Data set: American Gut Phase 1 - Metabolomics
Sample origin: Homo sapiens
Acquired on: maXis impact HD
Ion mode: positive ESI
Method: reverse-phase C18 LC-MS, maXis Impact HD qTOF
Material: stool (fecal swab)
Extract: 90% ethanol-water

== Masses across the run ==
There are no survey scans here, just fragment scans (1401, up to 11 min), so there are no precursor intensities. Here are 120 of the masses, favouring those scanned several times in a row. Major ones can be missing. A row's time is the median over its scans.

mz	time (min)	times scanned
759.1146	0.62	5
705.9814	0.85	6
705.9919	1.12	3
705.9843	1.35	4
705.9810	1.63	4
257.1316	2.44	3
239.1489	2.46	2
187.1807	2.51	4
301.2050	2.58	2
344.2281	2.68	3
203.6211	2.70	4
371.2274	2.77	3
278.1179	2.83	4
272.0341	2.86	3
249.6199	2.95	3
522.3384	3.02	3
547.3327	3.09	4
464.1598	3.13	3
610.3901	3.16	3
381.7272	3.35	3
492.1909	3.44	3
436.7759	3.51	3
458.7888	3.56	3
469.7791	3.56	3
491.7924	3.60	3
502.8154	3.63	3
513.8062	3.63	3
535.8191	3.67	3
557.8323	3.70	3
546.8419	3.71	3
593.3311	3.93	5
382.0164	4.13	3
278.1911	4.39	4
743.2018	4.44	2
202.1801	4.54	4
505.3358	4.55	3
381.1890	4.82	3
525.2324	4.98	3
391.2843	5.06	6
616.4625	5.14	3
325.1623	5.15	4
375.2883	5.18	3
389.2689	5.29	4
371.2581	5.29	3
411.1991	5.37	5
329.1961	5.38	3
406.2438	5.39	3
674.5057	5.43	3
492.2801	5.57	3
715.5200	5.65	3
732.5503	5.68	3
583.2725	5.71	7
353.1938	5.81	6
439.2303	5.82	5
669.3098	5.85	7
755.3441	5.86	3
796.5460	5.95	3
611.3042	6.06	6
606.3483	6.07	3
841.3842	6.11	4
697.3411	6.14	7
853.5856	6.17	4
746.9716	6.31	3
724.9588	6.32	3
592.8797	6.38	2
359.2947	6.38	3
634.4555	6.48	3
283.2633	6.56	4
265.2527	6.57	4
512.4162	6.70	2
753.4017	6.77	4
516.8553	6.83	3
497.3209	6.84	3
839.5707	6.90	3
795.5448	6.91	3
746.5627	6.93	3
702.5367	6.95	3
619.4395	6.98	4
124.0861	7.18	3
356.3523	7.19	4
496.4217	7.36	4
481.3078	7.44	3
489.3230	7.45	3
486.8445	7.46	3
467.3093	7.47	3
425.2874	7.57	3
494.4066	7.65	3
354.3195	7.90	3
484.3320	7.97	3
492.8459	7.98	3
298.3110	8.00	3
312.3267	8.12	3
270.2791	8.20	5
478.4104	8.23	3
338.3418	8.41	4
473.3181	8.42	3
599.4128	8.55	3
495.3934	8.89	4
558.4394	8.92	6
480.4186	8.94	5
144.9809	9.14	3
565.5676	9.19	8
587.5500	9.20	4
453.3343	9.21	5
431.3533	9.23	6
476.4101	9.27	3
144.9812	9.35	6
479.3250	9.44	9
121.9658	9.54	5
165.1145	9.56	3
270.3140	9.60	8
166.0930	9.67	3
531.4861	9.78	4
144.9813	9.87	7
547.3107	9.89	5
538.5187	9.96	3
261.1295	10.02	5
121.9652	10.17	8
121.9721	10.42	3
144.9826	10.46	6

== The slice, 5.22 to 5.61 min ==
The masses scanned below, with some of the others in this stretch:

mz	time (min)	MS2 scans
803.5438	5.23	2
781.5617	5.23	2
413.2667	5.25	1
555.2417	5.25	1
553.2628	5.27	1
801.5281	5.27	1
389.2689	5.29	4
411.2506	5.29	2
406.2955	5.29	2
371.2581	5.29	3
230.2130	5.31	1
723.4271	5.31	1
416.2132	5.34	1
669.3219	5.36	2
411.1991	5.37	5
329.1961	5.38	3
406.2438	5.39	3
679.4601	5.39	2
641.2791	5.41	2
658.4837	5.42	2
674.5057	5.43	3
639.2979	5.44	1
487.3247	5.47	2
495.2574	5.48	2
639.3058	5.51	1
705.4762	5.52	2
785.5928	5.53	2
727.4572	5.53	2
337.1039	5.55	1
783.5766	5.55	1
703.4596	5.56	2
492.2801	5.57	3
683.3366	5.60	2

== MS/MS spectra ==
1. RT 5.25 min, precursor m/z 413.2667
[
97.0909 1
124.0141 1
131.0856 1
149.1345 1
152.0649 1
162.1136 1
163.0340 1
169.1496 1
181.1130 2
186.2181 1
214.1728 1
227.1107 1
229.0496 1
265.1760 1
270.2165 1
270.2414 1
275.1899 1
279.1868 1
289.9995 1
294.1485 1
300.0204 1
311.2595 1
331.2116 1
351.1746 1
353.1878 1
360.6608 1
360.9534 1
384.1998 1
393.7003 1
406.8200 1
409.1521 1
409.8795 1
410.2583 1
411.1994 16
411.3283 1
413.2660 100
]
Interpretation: Tentative composition C24H38NaO4+. A better scan would help confirm this.

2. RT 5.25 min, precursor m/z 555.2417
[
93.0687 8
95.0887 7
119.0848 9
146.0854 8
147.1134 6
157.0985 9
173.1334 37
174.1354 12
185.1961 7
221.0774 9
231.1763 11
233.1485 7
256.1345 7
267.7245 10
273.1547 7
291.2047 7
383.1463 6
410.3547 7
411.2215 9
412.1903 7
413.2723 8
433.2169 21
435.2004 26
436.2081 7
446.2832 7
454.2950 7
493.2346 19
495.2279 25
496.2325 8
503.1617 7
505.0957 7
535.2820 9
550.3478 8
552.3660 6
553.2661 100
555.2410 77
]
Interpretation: Tentative composition C25H40NaO12+. A better scan would help confirm this.

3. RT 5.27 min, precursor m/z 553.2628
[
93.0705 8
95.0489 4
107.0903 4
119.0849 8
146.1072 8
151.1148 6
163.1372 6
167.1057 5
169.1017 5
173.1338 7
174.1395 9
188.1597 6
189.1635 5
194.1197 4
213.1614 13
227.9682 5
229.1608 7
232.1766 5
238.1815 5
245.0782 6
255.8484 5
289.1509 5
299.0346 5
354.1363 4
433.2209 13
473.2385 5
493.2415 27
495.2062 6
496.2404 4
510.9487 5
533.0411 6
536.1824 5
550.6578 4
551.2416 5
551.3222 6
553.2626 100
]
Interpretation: Tentative composition C26H42NaO11+.

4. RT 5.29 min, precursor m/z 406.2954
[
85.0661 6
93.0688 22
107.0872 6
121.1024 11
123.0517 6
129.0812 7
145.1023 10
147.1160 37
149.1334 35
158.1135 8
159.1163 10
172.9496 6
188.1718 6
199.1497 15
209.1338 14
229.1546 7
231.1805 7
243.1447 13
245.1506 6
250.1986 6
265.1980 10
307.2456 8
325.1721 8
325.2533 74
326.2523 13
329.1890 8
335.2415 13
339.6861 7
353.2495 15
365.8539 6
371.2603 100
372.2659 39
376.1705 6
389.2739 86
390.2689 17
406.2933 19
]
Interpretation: The ion is C24H40NO4+. A better scan would help confirm this.

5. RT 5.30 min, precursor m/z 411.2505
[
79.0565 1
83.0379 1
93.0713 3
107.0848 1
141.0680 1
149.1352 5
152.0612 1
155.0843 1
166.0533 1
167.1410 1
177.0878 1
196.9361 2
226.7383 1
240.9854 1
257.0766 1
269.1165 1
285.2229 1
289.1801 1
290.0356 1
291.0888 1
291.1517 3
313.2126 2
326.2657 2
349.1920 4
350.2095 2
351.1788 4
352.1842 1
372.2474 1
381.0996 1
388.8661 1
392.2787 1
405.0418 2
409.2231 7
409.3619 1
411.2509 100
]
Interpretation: Tentative composition C24H36NaO4+. A better scan would help confirm this.

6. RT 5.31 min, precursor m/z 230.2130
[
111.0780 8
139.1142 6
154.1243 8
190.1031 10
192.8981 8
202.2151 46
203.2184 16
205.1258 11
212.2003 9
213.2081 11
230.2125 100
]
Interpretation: Ion C13H28NO2+, likely [M+H]+ of C13H27NO2; structure open. A better scan would help confirm this. (p = 0.84).
Assigned peaks:
230.2125 C13H28NO2+ (precursor)
212.2003 C13H26NO+
202.2151 C12H28NO+

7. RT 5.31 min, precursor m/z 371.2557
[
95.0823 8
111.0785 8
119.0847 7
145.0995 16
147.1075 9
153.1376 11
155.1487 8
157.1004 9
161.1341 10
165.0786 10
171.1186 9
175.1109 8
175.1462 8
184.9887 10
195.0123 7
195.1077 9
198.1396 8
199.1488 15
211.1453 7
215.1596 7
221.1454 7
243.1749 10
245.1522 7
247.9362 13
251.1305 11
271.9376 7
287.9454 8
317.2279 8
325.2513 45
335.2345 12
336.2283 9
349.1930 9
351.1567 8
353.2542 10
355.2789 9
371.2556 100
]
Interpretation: The ion is C24H35O3+. A better scan would help confirm this.

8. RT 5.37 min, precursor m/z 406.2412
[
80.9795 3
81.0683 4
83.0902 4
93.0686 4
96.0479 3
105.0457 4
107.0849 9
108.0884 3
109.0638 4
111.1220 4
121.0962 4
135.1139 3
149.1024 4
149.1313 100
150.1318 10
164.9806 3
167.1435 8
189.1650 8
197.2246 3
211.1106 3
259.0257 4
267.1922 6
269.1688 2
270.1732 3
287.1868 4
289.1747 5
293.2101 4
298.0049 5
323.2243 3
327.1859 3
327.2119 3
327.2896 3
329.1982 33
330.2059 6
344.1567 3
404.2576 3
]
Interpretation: Tentative composition C19H36NO8+. A better scan would help confirm this. (p = 0.79).
Assigned peaks:
167.1435 C11H19O+
149.1313 C11H17+
109.0638 C7H9O+
107.0849 C8H11+

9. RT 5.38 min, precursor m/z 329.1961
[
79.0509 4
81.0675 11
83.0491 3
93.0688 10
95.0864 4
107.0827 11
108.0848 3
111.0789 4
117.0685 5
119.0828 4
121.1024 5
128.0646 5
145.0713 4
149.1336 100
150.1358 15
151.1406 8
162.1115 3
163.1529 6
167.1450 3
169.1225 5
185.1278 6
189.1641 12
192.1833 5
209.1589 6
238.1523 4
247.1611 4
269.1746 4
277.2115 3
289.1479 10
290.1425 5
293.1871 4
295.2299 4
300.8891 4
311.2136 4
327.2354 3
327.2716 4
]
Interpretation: Tentative composition C17H29O6+. A better scan would help confirm this.

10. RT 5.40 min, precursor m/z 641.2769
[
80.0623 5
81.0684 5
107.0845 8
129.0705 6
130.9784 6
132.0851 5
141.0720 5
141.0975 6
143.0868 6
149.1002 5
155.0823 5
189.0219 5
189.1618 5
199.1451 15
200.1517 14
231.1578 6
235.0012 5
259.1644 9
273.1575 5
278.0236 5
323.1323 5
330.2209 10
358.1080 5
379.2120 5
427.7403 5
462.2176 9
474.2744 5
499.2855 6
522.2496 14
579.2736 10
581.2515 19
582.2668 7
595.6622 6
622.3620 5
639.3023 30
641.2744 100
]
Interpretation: Tentative composition C29H46NaO14+. A better scan would help confirm this.

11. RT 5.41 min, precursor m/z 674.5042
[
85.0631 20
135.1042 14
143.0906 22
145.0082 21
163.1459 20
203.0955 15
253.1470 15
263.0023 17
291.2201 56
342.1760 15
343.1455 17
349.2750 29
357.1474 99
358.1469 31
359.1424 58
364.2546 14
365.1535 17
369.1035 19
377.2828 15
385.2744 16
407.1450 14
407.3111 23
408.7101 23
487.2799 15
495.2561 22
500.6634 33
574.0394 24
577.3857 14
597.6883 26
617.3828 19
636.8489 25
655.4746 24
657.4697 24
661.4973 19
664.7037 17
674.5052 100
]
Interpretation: Tentative composition C33H72NO12+. A better scan would help confirm this.

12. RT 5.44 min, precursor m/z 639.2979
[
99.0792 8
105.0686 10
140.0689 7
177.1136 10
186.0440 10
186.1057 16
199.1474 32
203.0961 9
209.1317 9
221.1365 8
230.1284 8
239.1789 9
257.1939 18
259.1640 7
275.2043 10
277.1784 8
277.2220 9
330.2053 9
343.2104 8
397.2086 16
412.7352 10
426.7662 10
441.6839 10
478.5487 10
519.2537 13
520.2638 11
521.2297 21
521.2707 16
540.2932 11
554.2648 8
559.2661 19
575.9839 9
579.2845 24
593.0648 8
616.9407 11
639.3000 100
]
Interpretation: Tentative composition C30H48NaO13+. A better scan would help confirm this.

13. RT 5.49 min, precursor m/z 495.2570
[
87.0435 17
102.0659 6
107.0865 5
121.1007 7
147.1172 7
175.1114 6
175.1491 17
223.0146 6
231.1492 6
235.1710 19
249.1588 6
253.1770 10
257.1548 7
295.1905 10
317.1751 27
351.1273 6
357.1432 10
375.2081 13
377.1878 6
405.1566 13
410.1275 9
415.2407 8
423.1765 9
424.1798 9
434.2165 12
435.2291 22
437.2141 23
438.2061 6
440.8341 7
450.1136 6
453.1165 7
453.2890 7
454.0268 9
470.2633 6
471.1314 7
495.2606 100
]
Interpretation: Fragments with one fitting formula: 147.1172 C11H15+, 121.1007 C9H13+, 87.0435 C4H7O2+. No confident formula. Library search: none.

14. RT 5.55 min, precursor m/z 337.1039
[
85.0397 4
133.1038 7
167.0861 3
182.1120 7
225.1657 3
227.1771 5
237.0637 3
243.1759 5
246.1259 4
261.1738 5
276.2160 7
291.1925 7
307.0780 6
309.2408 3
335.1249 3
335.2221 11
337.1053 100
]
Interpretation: Tentative composition C18H18NaO5+. A better scan would help confirm this.

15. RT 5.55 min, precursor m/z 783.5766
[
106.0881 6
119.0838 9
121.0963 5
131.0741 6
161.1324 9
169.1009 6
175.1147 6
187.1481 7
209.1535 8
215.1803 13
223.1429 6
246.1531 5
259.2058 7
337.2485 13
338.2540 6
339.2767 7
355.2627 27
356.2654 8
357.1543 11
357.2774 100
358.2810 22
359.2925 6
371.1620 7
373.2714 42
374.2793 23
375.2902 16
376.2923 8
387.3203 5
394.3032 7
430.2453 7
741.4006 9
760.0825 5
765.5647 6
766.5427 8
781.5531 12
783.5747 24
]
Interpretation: Ion C48H79O8+, likely [M+H]+ of C48H78O8; structure open. (p = 0.78). Class: Steroids and steroid derivatives.
Assigned peaks:
783.5747 C48H79O8+ (precursor)
765.5647 C48H77O7+
375.2902 C24H39O3+
374.2793 C24H38O3+•
373.2714 C24H37O3+
371.1620 C25H23O3+
359.2925 C24H39O2+
357.2774 C24H37O2+
357.1543 C17H25O8+
355.2627 C24H35O2+
259.2058 C18H27O+
215.1803 C16H23+
209.1535 C13H21O2+
187.1481 C14H19+
169.1009 C13H13+
161.1324 C12H17+
Ranked candidates for C48H78O8 [M+H]+:
0.22 CC(CCC(=O)OC1CCC2(C)C(C1)CC(O)C1C2CC(O)C2(C)C(C(C)CCC(=O)O)CCC12)C1CCC2C3CCC4CC(O)CCC4(C)C3CC(O)C12C
0.11 CC(CCC(=O)O)C1CCC2C3C(O)CC4CC(OC(=O)CCC(C)C5CCC6C7C(O)CC8CC(O)CCC8(C)C7CC(O)C56C)CCC4(C)C3CCC12C
0.04 CC(CCC(=O)OC1CCC2(C)C(C1)CC(O)C1C2CC(O)C2(C)C(C(C)CCC(=O)O)CCC12)C1CCC2C3C(O)CC4CC(O)CCC4(C)C3CCC12C
0.63 something else

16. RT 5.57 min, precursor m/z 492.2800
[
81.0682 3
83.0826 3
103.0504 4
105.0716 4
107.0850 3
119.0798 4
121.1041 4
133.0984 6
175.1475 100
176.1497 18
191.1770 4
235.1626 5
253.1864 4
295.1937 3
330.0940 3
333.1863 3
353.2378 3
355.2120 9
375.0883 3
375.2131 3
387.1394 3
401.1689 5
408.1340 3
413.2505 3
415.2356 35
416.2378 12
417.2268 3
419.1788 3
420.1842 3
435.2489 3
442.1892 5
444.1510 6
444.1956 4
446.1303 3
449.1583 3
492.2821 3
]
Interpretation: Ion C23H42NO10+, likely [M+NH4]+ of C23H38O10; structure open. A better scan would help confirm this. (p = 0.87).
Assigned peaks:
492.2821 C23H42NO10+ (precursor)
355.2120 C19H31O6+
175.1475 C13H19+

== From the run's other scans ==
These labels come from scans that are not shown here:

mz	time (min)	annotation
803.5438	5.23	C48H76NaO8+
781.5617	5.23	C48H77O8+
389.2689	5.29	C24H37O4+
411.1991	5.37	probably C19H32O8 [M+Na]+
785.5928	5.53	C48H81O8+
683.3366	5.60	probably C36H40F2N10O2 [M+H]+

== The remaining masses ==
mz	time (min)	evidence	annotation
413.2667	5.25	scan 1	tentatively C24H38NaO4+
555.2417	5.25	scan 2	tentatively C25H40NaO12+
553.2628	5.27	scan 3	tentatively C26H42NaO11+
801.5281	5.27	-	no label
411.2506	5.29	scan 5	tentatively C24H36NaO4+
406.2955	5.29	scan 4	probably C24H40NO4+
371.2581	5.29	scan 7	probably C24H35O3+
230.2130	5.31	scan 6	probably C13H27NO2 [M+H]+
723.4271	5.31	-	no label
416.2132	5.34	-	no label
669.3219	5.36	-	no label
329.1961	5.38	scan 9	tentatively C17H29O6+
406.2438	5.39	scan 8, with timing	probably [M+NH4]+ of the molecule that gives 411.1991 (C19H32O8)
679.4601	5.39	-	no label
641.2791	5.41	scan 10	tentatively C29H46NaO14+
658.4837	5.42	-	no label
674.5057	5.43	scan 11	tentatively C33H72NO12+
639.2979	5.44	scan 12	tentatively C30H48NaO13+
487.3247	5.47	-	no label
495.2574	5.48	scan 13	no label
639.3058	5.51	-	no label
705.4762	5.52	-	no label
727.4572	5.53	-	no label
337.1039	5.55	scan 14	tentatively C18H18NaO5+
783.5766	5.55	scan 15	probably C48H78O8 [M+H]+
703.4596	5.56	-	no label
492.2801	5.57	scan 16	probably C23H38O10 [M+NH4]+

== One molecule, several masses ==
- At 5.37 min, 2 masses probably come from one molecule, C19H32O8: 411.1991 [M+Na]+ and 406.2438 [M+NH4]+.